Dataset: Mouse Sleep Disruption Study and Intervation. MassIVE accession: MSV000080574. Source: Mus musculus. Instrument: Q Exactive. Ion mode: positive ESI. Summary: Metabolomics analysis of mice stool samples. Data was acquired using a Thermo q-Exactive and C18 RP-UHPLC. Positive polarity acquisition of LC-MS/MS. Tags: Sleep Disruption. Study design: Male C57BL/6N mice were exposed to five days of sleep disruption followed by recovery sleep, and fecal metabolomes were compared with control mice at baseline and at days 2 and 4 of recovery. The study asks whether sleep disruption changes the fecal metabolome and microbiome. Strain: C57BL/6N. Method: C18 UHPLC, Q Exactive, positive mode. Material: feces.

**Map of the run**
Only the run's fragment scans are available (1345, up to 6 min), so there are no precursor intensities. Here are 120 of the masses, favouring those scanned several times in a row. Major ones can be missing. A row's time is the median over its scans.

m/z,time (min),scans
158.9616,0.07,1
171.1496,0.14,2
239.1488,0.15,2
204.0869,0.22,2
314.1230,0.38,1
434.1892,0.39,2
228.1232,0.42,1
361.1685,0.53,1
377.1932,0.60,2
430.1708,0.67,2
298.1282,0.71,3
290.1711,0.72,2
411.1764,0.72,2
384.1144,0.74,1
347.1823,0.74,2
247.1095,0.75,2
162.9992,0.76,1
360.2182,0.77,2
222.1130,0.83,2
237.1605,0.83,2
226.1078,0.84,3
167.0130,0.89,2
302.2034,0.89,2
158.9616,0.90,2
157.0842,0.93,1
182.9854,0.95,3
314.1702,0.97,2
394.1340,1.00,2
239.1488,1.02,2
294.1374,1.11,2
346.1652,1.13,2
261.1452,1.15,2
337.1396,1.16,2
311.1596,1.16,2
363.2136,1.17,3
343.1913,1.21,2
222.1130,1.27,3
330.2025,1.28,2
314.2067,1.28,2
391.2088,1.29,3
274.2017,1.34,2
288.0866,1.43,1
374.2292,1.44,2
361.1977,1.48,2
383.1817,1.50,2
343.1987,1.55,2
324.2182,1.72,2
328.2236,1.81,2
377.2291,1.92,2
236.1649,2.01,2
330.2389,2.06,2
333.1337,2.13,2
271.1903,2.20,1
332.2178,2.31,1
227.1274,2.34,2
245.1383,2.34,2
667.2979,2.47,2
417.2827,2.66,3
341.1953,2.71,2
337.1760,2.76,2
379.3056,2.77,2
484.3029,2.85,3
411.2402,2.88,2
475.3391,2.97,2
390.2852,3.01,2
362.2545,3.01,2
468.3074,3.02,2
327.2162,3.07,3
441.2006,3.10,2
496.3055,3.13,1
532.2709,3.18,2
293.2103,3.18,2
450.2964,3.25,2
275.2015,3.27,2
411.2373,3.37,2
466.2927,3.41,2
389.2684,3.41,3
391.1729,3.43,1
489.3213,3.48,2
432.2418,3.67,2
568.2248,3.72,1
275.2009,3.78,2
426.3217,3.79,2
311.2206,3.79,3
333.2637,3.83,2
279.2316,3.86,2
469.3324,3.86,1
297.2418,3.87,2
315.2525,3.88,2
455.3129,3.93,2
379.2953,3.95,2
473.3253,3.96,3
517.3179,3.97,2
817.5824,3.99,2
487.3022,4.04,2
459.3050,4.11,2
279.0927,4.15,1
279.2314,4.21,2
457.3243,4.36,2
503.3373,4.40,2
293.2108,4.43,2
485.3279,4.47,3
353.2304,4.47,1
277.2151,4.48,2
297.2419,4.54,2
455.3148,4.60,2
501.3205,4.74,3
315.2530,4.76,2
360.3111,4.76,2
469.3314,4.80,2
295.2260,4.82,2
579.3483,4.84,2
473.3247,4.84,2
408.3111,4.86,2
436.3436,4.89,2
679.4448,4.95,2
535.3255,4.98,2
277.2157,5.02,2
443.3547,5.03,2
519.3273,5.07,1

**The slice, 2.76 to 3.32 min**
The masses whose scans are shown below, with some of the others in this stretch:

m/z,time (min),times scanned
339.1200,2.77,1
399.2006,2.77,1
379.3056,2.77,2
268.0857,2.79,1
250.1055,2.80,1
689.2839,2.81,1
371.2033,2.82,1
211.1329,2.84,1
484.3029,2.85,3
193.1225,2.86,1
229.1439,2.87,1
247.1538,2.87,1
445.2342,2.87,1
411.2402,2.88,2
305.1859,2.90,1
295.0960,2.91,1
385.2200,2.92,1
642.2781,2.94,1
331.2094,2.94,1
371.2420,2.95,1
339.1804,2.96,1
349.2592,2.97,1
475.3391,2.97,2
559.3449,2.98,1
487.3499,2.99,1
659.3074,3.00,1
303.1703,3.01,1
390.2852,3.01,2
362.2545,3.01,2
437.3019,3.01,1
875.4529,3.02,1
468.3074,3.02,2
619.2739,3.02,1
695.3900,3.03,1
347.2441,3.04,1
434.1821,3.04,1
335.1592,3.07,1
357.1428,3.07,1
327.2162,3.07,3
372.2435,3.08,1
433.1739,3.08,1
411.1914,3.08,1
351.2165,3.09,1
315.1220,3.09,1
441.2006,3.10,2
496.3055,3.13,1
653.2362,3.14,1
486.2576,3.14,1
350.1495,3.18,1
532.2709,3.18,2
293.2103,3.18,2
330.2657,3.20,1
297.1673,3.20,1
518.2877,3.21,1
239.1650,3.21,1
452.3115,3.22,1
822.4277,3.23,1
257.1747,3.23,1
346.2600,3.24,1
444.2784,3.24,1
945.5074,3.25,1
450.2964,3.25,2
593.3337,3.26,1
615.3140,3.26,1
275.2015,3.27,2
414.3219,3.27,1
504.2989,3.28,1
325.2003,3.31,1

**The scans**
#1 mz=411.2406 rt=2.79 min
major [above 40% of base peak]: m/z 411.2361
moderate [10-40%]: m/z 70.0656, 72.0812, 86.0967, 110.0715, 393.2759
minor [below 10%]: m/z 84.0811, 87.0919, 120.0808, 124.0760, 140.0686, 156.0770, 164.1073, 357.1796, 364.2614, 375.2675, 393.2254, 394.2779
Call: Fragments with one fitting formula: 164.1073 C10H14NO+, 124.0760 C7H10NO+, 120.0808 C8H10N+, 87.0919 C4H11N2+, 86.0967 C5H12N+, 84.0811 C5H10N+, 72.0812 C4H10N+, 70.0656 C4H8N+.

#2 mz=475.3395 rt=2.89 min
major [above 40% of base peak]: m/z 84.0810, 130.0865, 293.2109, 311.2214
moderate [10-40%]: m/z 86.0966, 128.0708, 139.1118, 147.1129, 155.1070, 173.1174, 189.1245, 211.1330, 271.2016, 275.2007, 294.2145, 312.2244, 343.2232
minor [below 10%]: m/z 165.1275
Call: Ion formula probably C24H47N2O7+. (p = 0.59).
Peaks: m/z 343.2232 C17H31N2O5+; m/z 311.2214 C18H31O4+; m/z 271.2016 C14H27N2O3+; m/z 211.1330 C12H19O3+; m/z 189.1245 C8H17N2O3+; m/z 173.1174 C9H17O3+; m/z 165.1275 C11H17O+; m/z 155.1070 C9H15O2+; m/z 147.1129 C6H15N2O2+; m/z 139.1118 C9H15O+; m/z 130.0865 C6H12NO2+; m/z 128.0708 C6H10NO2+; m/z 86.0966 C5H12N+; m/z 84.0810 C5H10N+

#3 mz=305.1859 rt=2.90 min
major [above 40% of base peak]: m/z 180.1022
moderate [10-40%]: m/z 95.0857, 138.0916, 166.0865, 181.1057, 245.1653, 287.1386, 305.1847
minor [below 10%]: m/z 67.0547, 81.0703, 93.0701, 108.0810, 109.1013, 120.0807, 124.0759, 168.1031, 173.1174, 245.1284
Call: The ion is C17H25N2O3+. (p = 0.98).
Peaks: m/z 305.1847 precursor; m/z 245.1653 C15H21N2O+; m/z 245.1284 C14H17N2O2+; m/z 180.1022 C10H14NO2+; m/z 173.1174 C9H17O3+; m/z 166.0865 C9H12NO2+; m/z 138.0916 C8H12NO+; m/z 124.0759 C7H10NO+; m/z 120.0807 C8H10N+; m/z 109.1013 C8H13+; m/z 108.0810 C7H10N+; m/z 95.0857 C7H11+; m/z 93.0701 C7H9+; m/z 81.0703 C6H9+; m/z 67.0547 C5H7+

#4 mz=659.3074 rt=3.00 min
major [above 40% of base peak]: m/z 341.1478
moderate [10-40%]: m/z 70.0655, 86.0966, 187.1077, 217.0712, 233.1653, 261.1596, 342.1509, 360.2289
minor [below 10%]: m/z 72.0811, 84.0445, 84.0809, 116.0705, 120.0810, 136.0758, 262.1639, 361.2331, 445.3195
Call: Likely formula C17H22N2O4 ([2M+Na]+, ion C34H44N4NaO8+). Another ion of the same compound would help confirm this. (p = 0.83).
Peaks: m/z 261.1596 C15H21N2O2+; m/z 233.1653 C14H21N2O+; m/z 187.1077 C8H15N2O3+; m/z 120.0810 C8H10N+; m/z 86.0966 C5H12N+; m/z 72.0811 C4H10N+; m/z 70.0655 C4H8N+

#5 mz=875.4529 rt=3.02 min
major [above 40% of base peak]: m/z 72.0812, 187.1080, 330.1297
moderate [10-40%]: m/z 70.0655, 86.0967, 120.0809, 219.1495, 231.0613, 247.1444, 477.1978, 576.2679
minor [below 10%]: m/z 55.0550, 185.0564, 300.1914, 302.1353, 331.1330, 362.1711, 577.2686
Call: Likely formula C41H62N8O13 ([M+H]+, ion C41H63N8O13+). (p = 0.94).
Peaks: m/z 300.1914 C14H26N3O4+; m/z 247.1444 C14H19N2O2+; m/z 231.0613 C8H11N2O6+; m/z 219.1495 C13H19N2O+; m/z 187.1080 C8H15N2O3+; m/z 120.0809 C8H10N+; m/z 86.0967 C5H12N+; m/z 72.0812 C4H10N+; m/z 70.0655 C4H8N+; m/z 55.0550 C4H7+

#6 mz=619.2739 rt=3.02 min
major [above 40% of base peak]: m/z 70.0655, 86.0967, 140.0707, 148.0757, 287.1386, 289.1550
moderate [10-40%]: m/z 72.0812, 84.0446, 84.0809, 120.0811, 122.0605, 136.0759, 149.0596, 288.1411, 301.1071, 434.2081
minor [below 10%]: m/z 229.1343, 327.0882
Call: Likely formula C33H38N4O8 ([M+H]+, ion C33H39N4O8+). (p = 0.88).
Structure candidates for C33H38N4O8 [M+H]+, most likely first: 0.19 C=CC1=C(C)C(Cc2[nH]c(C3c4[nH]c(CC5NC(=O)C(C)=C5CCO)c(C)c4C(=O)C3C(=O)O)c(CCC(=O)O)c2C)NC1=O (in silico); 0.81 other
Peaks: m/z 434.2081 C25H28N3O4+; m/z 289.1550 C16H21N2O3+; m/z 287.1386 C16H19N2O3+; m/z 229.1343 C14H17N2O+; m/z 149.0596 C9H9O2+; m/z 148.0757 C9H10NO+; m/z 140.0707 C7H10NO2+; m/z 136.0759 C8H10NO+; m/z 122.0605 C7H8NO+; m/z 120.0811 C8H10N+; m/z 86.0967 C5H12N+; m/z 84.0809 C5H10N+; m/z 84.0446 C4H6NO+; m/z 72.0812 C4H10N+; m/z 70.0655 C4H8N+

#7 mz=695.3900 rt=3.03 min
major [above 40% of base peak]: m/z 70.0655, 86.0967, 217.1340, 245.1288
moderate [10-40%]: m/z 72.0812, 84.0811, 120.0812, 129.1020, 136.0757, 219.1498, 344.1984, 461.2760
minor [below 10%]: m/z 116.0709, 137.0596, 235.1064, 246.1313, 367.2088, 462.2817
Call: Fragments with one fitting formula: 120.0812 C8H10N+, 116.0709 C5H10NO2+, 86.0967 C5H12N+, 84.0811 C5H10N+, 72.0812 C4H10N+, 70.0655 C4H8N+.

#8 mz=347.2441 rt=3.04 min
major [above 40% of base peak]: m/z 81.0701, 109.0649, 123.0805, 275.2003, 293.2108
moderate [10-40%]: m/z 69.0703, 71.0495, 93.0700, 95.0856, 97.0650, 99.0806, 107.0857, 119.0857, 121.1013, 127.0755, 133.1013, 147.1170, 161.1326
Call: Likely formula C18H34O6 ([M+H]+, ion C18H35O6+). (p = 0.97).
Peaks: m/z 293.2108 C18H29O3+; m/z 275.2003 C18H27O2+; m/z 161.1326 C12H17+; m/z 147.1170 C11H15+; m/z 133.1013 C10H13+; m/z 127.0755 C7H11O2+; m/z 123.0805 C8H11O+; m/z 119.0857 C9H11+; m/z 109.0649 C7H9O+; m/z 107.0857 C8H11+; m/z 99.0806 C6H11O+; m/z 97.0650 C6H9O+; m/z 95.0856 C7H11+; m/z 93.0700 C7H9+; m/z 81.0701 C6H9+; m/z 71.0495 C4H7O+; m/z 69.0703 C5H9+

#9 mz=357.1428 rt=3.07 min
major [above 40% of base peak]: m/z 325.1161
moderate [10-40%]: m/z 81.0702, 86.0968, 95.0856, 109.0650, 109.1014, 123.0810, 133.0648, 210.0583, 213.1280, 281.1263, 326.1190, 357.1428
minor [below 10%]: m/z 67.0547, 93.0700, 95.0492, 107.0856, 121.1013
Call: Likely formula C17H22N2O5 ([M+Na]+, ion C17H22N2NaO5+). Another ion of the same compound would help confirm this. (p = 0.92).
Peaks: m/z 357.1428 precursor; m/z 325.1161 C16H18N2NaO4+; m/z 281.1263 C15H18N2NaO2+; m/z 213.1280 C15H17O+; m/z 133.0648 C9H9O+; m/z 123.0810 C8H11O+; m/z 109.1014 C8H13+; m/z 109.0650 C7H9O+; m/z 107.0856 C8H11+; m/z 95.0856 C7H11+; m/z 95.0492 C6H7O+; m/z 93.0700 C7H9+; m/z 86.0968 C5H12N+; m/z 81.0702 C6H9+; m/z 67.0547 C5H7+

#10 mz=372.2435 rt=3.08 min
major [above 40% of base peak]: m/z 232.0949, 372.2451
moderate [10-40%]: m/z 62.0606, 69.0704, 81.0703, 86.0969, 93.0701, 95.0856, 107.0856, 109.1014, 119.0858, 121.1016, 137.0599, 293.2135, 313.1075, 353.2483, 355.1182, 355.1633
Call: Fragments with one fitting formula: 119.0858 C9H11+, 109.1014 C8H13+, 107.0856 C8H11+, 95.0856 C7H11+, 93.0701 C7H9+, 86.0969 C5H12N+, 81.0703 C6H9+, 69.0704 C5H9+, 62.0606 C2H8NO+.

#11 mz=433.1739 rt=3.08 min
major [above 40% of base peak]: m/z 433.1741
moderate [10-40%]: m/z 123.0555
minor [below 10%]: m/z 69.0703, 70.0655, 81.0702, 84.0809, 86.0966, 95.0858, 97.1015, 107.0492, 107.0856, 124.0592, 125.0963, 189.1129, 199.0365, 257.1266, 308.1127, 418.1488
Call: [M+Na]+ of C23H26N2O5; best candidate, uncertain: COc1cc(C=CC(=O)NCCCCNC(=O)C=Cc2ccc(O)cc2)ccc1O. (p = 0.66). Likely class: Cinnamic acids and derivatives. Another ion of the same compound would help confirm this.
Peaks: m/z 433.1741 precursor; m/z 257.1266 C13H18N2NaO2+; m/z 199.0365 C10H8NaO3+; m/z 189.1129 C9H17O4+; m/z 125.0963 C8H13O+; m/z 123.0555 C6H7N2O+; m/z 107.0856 C8H11+; m/z 107.0492 C7H7O+; m/z 97.1015 C7H13+; m/z 95.0858 C7H11+; m/z 86.0966 C5H12N+; m/z 84.0809 C5H10N+; m/z 81.0702 C6H9+; m/z 70.0655 C4H8N+; m/z 69.0703 C5H9+

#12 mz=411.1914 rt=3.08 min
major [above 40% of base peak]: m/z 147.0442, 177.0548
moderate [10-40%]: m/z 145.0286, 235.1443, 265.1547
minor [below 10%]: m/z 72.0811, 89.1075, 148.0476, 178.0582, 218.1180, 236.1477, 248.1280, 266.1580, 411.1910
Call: Comes out with scan 11, and together they fit one molecule, C23H26N2O5, as [M+Na]+ there and [M+H]+ here. That would make the ion C23H27N2O5+.
Peaks: m/z 411.1910 precursor; m/z 265.1547 C14H21N2O3+; m/z 235.1443 C13H19N2O2+; m/z 218.1180 C13H16NO2+; m/z 177.0548 C10H9O3+; m/z 147.0442 C9H7O2+; m/z 145.0286 C9H5O2+; m/z 89.1075 C4H13N2+; m/z 72.0811 C4H10N+

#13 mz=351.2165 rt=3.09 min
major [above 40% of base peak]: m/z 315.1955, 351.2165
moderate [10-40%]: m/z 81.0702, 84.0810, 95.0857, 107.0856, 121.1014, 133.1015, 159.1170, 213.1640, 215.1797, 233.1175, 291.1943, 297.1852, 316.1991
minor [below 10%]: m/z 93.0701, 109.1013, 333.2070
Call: The ion is best explained as C20H31O5+.
Peaks: m/z 351.2165 precursor; m/z 333.2070 C20H29O4+; m/z 315.1955 C20H27O3+; m/z 297.1852 C20H25O2+; m/z 291.1943 C18H27O3+; m/z 233.1175 C14H17O3+; m/z 215.1797 C16H23+; m/z 213.1640 C16H21+; m/z 159.1170 C12H15+; m/z 133.1015 C10H13+; m/z 109.1013 C8H13+; m/z 107.0856 C8H11+; m/z 95.0857 C7H11+; m/z 93.0701 C7H9+; m/z 81.0702 C6H9+

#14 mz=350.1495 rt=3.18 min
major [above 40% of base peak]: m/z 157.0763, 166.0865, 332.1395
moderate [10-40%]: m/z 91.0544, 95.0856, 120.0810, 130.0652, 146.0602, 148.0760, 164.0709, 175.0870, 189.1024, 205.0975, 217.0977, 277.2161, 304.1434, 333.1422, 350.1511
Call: Likely formula C20H19N3O3 ([M+H]+, ion C20H20N3O3+). (p = 0.94).
Structure candidates for C20H19N3O3 [M+H]+, most likely first: 0.50 O=C1NC(Cc2ccccc2)C(=O)N2C1CC1(O)c3ccccc3NC21; 0.06 O=C1NC(Cc2cn(O)c3ccccc23)C(=O)NC1Cc1ccccc1; 0.44 other
Peaks: m/z 350.1511 precursor; m/z 332.1395 C20H18N3O2+; m/z 304.1434 C19H18N3O+; m/z 217.0977 C12H13N2O2+; m/z 205.0975 C11H13N2O2+; m/z 189.1024 C11H13N2O+; m/z 175.0870 C10H11N2O+; m/z 166.0865 C9H12NO2+; m/z 164.0709 C9H10NO2+; m/z 157.0763 C10H9N2+; m/z 148.0760 C9H10NO+; m/z 146.0602 C9H8NO+; m/z 130.0652 C9H8N+; m/z 120.0810 C8H10N+; m/z 95.0856 C7H11+; m/z 91.0544 C7H7+

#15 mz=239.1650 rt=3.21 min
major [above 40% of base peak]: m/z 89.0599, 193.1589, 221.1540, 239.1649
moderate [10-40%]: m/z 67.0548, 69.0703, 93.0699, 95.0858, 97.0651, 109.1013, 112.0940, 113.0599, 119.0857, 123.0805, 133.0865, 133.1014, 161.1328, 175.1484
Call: Losses from the precursor: H2O to 221.1540, CH2O2 to 193.1589, CH2O2 + H2O to 175.1484. Fragments with one fitting formula: 161.1328 C12H17+, 133.1014 C10H13+, 133.0865 C6H13O3+, 119.0857 C9H11+, 113.0599 C6H9O2+, 109.1013 C8H13+, 97.0651 C6H9O+, 95.0858 C7H11+, 93.0699 C7H9+, 89.0599 C4H9O2+, 69.0703 C5H9+, 67.0548 C5H7+.

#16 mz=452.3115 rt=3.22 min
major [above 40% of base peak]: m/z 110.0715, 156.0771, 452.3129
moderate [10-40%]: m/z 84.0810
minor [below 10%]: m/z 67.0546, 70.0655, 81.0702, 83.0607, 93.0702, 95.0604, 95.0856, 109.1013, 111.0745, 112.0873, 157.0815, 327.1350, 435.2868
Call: Likely formula C24H41N3O5 ([M+H]+, ion C24H42N3O5+). (p = 0.77).
Structure candidates for C24H41N3O5 [M+H]+, most likely first: 0.07 O=C(O)CCCCCCCCCCCCCCCCC(=O)NC(Cc1cnc[nH]1)C(=O)O (in silico); 0.05 O=C(CCCCCCCC1OC1CCCCCCCCO)NC(Cc1cnc[nH]1)C(=O)O (in silico); 0.88 other
Peaks: m/z 452.3129 precursor; m/z 435.2868 C24H39N2O5+; m/z 156.0771 C6H10N3O2+; m/z 110.0715 C5H8N3+; m/z 95.0604 C5H7N2+; m/z 84.0810 C5H10N+

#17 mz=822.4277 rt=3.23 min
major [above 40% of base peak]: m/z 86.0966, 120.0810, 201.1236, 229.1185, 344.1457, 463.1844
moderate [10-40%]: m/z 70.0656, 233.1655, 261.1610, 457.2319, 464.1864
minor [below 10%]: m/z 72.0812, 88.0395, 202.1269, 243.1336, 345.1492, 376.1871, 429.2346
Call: Likely formula C38H59N7O13 ([M+H]+, ion C38H60N7O13+). (p = 0.92). Likely class: Polypeptides.
Peaks: m/z 261.1610 C15H21N2O2+; m/z 243.1336 C11H19N2O4+; m/z 233.1655 C14H21N2O+; m/z 229.1185 C10H17N2O4+; m/z 201.1236 C9H17N2O3+; m/z 120.0810 C8H10N+; m/z 88.0395 C3H6NO2+; m/z 86.0966 C5H12N+; m/z 72.0812 C4H10N+; m/z 70.0656 C4H8N+

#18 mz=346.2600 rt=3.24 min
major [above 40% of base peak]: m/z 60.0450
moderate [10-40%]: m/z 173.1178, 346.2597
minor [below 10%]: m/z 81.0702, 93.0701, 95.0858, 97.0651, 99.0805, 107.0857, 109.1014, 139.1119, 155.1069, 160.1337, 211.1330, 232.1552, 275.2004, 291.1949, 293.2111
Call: Ion formula probably C18H36NO5+. A better scan would help confirm this. (p = 0.89).
Peaks: m/z 346.2597 precursor; m/z 293.2111 C18H29O3+; m/z 275.2004 C18H27O2+; m/z 232.1552 C11H22NO4+; m/z 173.1178 C9H17O3+; m/z 160.1337 C8H18NO2+; m/z 155.1069 C9H15O2+; m/z 139.1119 C9H15O+; m/z 109.1014 C8H13+; m/z 107.0857 C8H11+; m/z 99.0805 C6H11O+; m/z 97.0651 C6H9O+; m/z 95.0858 C7H11+; m/z 93.0701 C7H9+; m/z 81.0702 C6H9+; m/z 60.0450 C2H6NO+

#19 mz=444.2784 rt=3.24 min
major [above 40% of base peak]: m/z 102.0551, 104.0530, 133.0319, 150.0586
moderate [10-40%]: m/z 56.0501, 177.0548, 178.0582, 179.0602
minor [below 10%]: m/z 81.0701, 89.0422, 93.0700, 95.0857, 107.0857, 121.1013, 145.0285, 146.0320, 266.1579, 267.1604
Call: Fragments with one fitting formula: 107.0857 C8H11+, 102.0551 C4H8NO2+, 95.0857 C7H11+, 93.0700 C7H9+, 81.0701 C6H9+, 56.0501 C3H6N+. Ranked ion formulas (unconfirmed): C23H42NO5S+, score 0.37.

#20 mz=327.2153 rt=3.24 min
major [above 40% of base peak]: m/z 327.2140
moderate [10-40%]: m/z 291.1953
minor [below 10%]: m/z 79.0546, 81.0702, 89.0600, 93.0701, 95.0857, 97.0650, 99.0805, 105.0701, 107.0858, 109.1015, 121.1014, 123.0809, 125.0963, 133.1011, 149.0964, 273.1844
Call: Losses from the precursor: 2 H2O to 291.1953, 3 H2O to 273.1844. Fragments with one fitting formula: 149.0964 C10H13O+, 133.1011 C10H13+, 125.0963 C8H13O+, 123.0809 C8H11O+, 109.1015 C8H13+, 107.0858 C8H11+, 105.0701 C8H9+, 97.0650 C6H9O+, 95.0857 C7H11+, 93.0701 C7H9+, 89.0600 C4H9O2+, 81.0702 C6H9+, 79.0546 C6H7+.

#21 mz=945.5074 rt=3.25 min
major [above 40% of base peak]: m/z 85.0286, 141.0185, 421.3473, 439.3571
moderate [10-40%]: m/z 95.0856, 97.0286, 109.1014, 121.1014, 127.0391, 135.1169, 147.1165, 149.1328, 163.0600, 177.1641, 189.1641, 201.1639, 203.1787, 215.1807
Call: Fragments with one fitting formula: 149.1328 C11H17+, 147.1165 C11H15+, 135.1169 C10H15+, 109.1014 C8H13+, 97.0286 C5H5O2+, 95.0856 C7H11+, 85.0286 C4H5O2+.

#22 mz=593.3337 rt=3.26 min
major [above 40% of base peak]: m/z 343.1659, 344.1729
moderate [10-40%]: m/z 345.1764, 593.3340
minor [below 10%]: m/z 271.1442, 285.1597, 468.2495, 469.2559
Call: Likely formula C33H44N4O6 ([M+H]+, ion C33H45N4O6+). (p = 0.74).
Structure candidates for C33H44N4O6 [M+H]+, most likely first: 0.16 CCC1=C(C)C(Cc2[nH]c(C=C3N=C(CC4NC(=O)C(C)C4CC)C(C)=C3CCC(=O)O)c(CCC(=O)O)c2C)NC1=O (in silico); 0.84 other
Peaks: m/z 593.3340 precursor; m/z 468.2495 C26H34N3O5+; m/z 344.1729 C19H24N2O4+•; m/z 343.1659 C19H23N2O4+; m/z 285.1597 C17H21N2O2+

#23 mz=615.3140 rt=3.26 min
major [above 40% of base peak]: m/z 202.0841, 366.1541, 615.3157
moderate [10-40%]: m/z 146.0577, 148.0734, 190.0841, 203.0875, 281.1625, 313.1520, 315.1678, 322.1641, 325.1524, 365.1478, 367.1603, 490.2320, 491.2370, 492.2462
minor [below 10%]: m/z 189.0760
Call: Appears at about the same time as scan 22, and together they fit one molecule, C33H44N4O6, as [M+H]+ there and [M+Na]+ here. [M+Na]+ of C33H44N4O6; best candidate, uncertain: Urobilinogen, CCC1=C(C)C(Cc2[nH]c(Cc3[nH]c(CC4NC(=O)C(C)=C4CC)c(C)c3CCC(=O)O)c(CCC(=O)O)c2C)NC1=O. (p = 0.63).
Structure candidates for C33H44N4O6 [M+Na]+, most likely first: 0.63 Urobilinogen, CCC1=C(C)C(Cc2[nH]c(Cc3[nH]c(CC4NC(=O)C(C)=C4CC)c(C)c3CCC(=O)O)c(CCC(=O)O)c2C)NC1=O; 0.04 CCC1=C(C)C(Cc2[nH]c(Cc3[nH]c(CC4NC(=O)C(CC)=C4C)c(C)c3CCC(=O)O)c(CCC(=O)O)c2C)NC1=O; 0.33 other
Peaks: m/z 615.3157 precursor; m/z 492.2462 C26H35N3NaO5+; m/z 491.2370 C26H34N3NaO5+•; m/z 202.0841 C10H13NNaO2+; m/z 190.0841 C9H13NNaO2+; m/z 148.0734 C7H11NNaO+; m/z 146.0577 C7H9NNaO+

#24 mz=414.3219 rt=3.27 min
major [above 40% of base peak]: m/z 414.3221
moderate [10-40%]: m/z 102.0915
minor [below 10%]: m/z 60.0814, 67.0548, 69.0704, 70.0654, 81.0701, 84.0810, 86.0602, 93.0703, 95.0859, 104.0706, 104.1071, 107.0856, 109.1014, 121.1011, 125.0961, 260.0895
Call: Ion formula probably C23H44NO5+. (p = 0.50).
Peaks: m/z 414.3221 precursor; m/z 125.0961 C8H13O+; m/z 109.1014 C8H13+; m/z 107.0856 C8H11+; m/z 104.1071 C5H14NO+; m/z 104.0706 C4H10NO2+; m/z 102.0915 C5H12NO+; m/z 95.0859 C7H11+; m/z 93.0703 C7H9+; m/z 86.0602 C4H8NO+; m/z 84.0810 C5H10N+; m/z 81.0701 C6H9+; m/z 70.0654 C4H8N+; m/z 69.0704 C5H9+; m/z 67.0548 C5H7+; m/z 60.0814 C3H10N+

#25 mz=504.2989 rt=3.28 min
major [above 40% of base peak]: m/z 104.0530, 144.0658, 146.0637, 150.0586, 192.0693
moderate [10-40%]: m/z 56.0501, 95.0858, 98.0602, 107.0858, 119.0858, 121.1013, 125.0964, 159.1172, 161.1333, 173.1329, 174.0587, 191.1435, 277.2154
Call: Likely formula C25H45NO7S ([M+H]+, ion C25H46NO7S+). (p = 0.73).
Peaks: m/z 277.2154 C18H29O2+; m/z 192.0693 C7H14NO3S+; m/z 191.1435 C13H19O+; m/z 174.0587 C7H12NO2S+; m/z 173.1329 C13H17+; m/z 161.1333 C12H17+; m/z 159.1172 C12H15+; m/z 150.0586 C5H12NO2S+; m/z 146.0637 C6H12NOS+; m/z 144.0658 C6H10NO3+; m/z 125.0964 C8H13O+; m/z 119.0858 C9H11+; m/z 107.0858 C8H11+; m/z 104.0530 C4H10NS+; m/z 98.0602 C5H8NO+; m/z 95.0858 C7H11+; m/z 56.0501 C3H6N+

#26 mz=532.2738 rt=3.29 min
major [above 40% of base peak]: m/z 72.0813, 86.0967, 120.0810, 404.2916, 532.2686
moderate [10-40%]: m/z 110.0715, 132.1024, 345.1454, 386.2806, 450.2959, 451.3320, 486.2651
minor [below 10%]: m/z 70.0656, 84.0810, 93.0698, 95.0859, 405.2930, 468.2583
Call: Losses from the precursor: CH2O2 + H2O to 468.2583. Fragments with one fitting formula: 132.1024 C6H14NO2+, 120.0810 C8H10N+, 95.0859 C7H11+, 93.0698 C7H9+, 86.0967 C5H12N+, 84.0810 C5H10N+, 72.0813 C4H10N+, 70.0656 C4H8N+.

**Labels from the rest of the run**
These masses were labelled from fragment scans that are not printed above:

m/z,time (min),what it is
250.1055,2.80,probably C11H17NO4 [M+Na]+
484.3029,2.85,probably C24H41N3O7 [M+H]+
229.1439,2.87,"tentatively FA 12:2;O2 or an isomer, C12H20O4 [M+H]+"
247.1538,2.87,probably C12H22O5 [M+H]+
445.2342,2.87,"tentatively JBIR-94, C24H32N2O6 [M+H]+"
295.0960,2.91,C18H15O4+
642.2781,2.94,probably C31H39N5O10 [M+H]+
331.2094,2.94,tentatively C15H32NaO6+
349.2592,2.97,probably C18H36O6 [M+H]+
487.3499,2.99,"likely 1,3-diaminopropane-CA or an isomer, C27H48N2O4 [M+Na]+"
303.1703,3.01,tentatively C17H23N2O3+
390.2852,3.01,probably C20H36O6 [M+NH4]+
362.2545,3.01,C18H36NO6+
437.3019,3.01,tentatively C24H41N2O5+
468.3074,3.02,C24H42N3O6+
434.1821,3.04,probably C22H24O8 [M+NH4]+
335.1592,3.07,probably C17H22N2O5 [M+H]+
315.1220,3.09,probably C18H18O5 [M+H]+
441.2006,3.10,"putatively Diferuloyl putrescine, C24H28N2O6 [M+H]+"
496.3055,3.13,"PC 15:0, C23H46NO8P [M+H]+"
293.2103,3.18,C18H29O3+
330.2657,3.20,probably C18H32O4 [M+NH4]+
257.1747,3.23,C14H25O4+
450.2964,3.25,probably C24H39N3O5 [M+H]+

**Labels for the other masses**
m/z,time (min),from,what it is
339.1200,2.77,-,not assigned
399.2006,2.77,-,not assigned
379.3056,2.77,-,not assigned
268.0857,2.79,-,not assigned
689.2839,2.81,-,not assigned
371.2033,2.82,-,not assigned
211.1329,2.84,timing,probably [M+H-H2O]+ of the molecule that gives 229.1439 (tentatively FA 12:2;O2 or an isomer)
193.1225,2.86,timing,probably [M+H-2H2O]+ of the molecule that gives 229.1439 (tentatively FA 12:2;O2 or an isomer)
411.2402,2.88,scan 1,not assigned
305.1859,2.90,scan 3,C17H25N2O3+
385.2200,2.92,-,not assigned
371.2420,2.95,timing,probably [M+Na]+ of the molecule that gives 349.2592 (C18H36O6)
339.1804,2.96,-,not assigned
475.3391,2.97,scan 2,tentatively C24H47N2O7+
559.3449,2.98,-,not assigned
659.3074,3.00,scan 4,probably C17H22N2O4 [2M+Na]+
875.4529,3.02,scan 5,probably C41H62N8O13 [M+H]+
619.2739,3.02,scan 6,probably C33H38N4O8 [M+H]+
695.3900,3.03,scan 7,not assigned
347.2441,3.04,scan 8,probably C18H34O6 [M+H]+
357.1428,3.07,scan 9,probably C17H22N2O5 [M+Na]+
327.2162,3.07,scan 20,not assigned
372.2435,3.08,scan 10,not assigned
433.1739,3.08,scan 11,"tentatively COc1cc(C=CC(=O)NCCCCNC(=O)C=Cc2ccc(O)cc2)ccc1O, C23H26N2O5 [M+Na]+"
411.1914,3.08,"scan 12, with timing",probably [M+H]+ of the molecule that gives 433.1739 (C23H26N2O5)
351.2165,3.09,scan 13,C20H31O5+
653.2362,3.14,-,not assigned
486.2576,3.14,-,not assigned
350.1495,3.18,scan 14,probably C20H19N3O3 [M+H]+
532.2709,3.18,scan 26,not assigned
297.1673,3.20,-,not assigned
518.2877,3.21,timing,probably [M+Na]+ of the molecule that gives 496.3055 (PC 15:0)
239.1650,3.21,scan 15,not assigned
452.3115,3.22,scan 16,probably C24H41N3O5 [M+H]+
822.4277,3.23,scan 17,probably C38H59N7O13 [M+H]+
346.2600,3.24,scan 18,tentatively C18H36NO5+
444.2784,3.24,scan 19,not assigned
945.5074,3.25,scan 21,not assigned
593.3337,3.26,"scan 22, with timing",probably [M+H]+ of the molecule that gives 615.3140 (tentatively Urobilinogen)
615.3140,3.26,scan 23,"tentatively Urobilinogen, C33H44N4O6 [M+Na]+"
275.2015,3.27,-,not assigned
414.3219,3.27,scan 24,tentatively C23H44NO5+
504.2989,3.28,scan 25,probably C25H45NO7S [M+H]+
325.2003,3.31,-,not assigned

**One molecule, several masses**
- At 2.87 min, 3 masses probably come from one molecule, tentatively FA 12:2;O2 or an isomer (C12H20O4): 229.1439 [M+H]+, 211.1329 [M+H-H2O]+ and 193.1225 [M+H-2H2O]+.
- At 2.97 min, 2 masses probably come from one molecule, C18H36O6: 349.2592 [M+H]+ and 371.2420 [M+Na]+.
- At 3.08 min, 2 masses probably come from one molecule, tentatively COc1cc(C=CC(=O)NCCCCNC(=O)C=Cc2ccc(O)cc2)ccc1O (C23H26N2O5): 433.1739 [M+Na]+ and 411.1914 [M+H]+.
- At 3.13 min, 2 masses probably come from one molecule, PC 15:0 (C23H46NO8P): 496.3055 [M+H]+ and 518.2877 [M+Na]+.
- At 3.26 min, 2 masses probably come from one molecule, tentatively Urobilinogen (C33H44N4O6): 615.3140 [M+Na]+ and 593.3337 [M+H]+.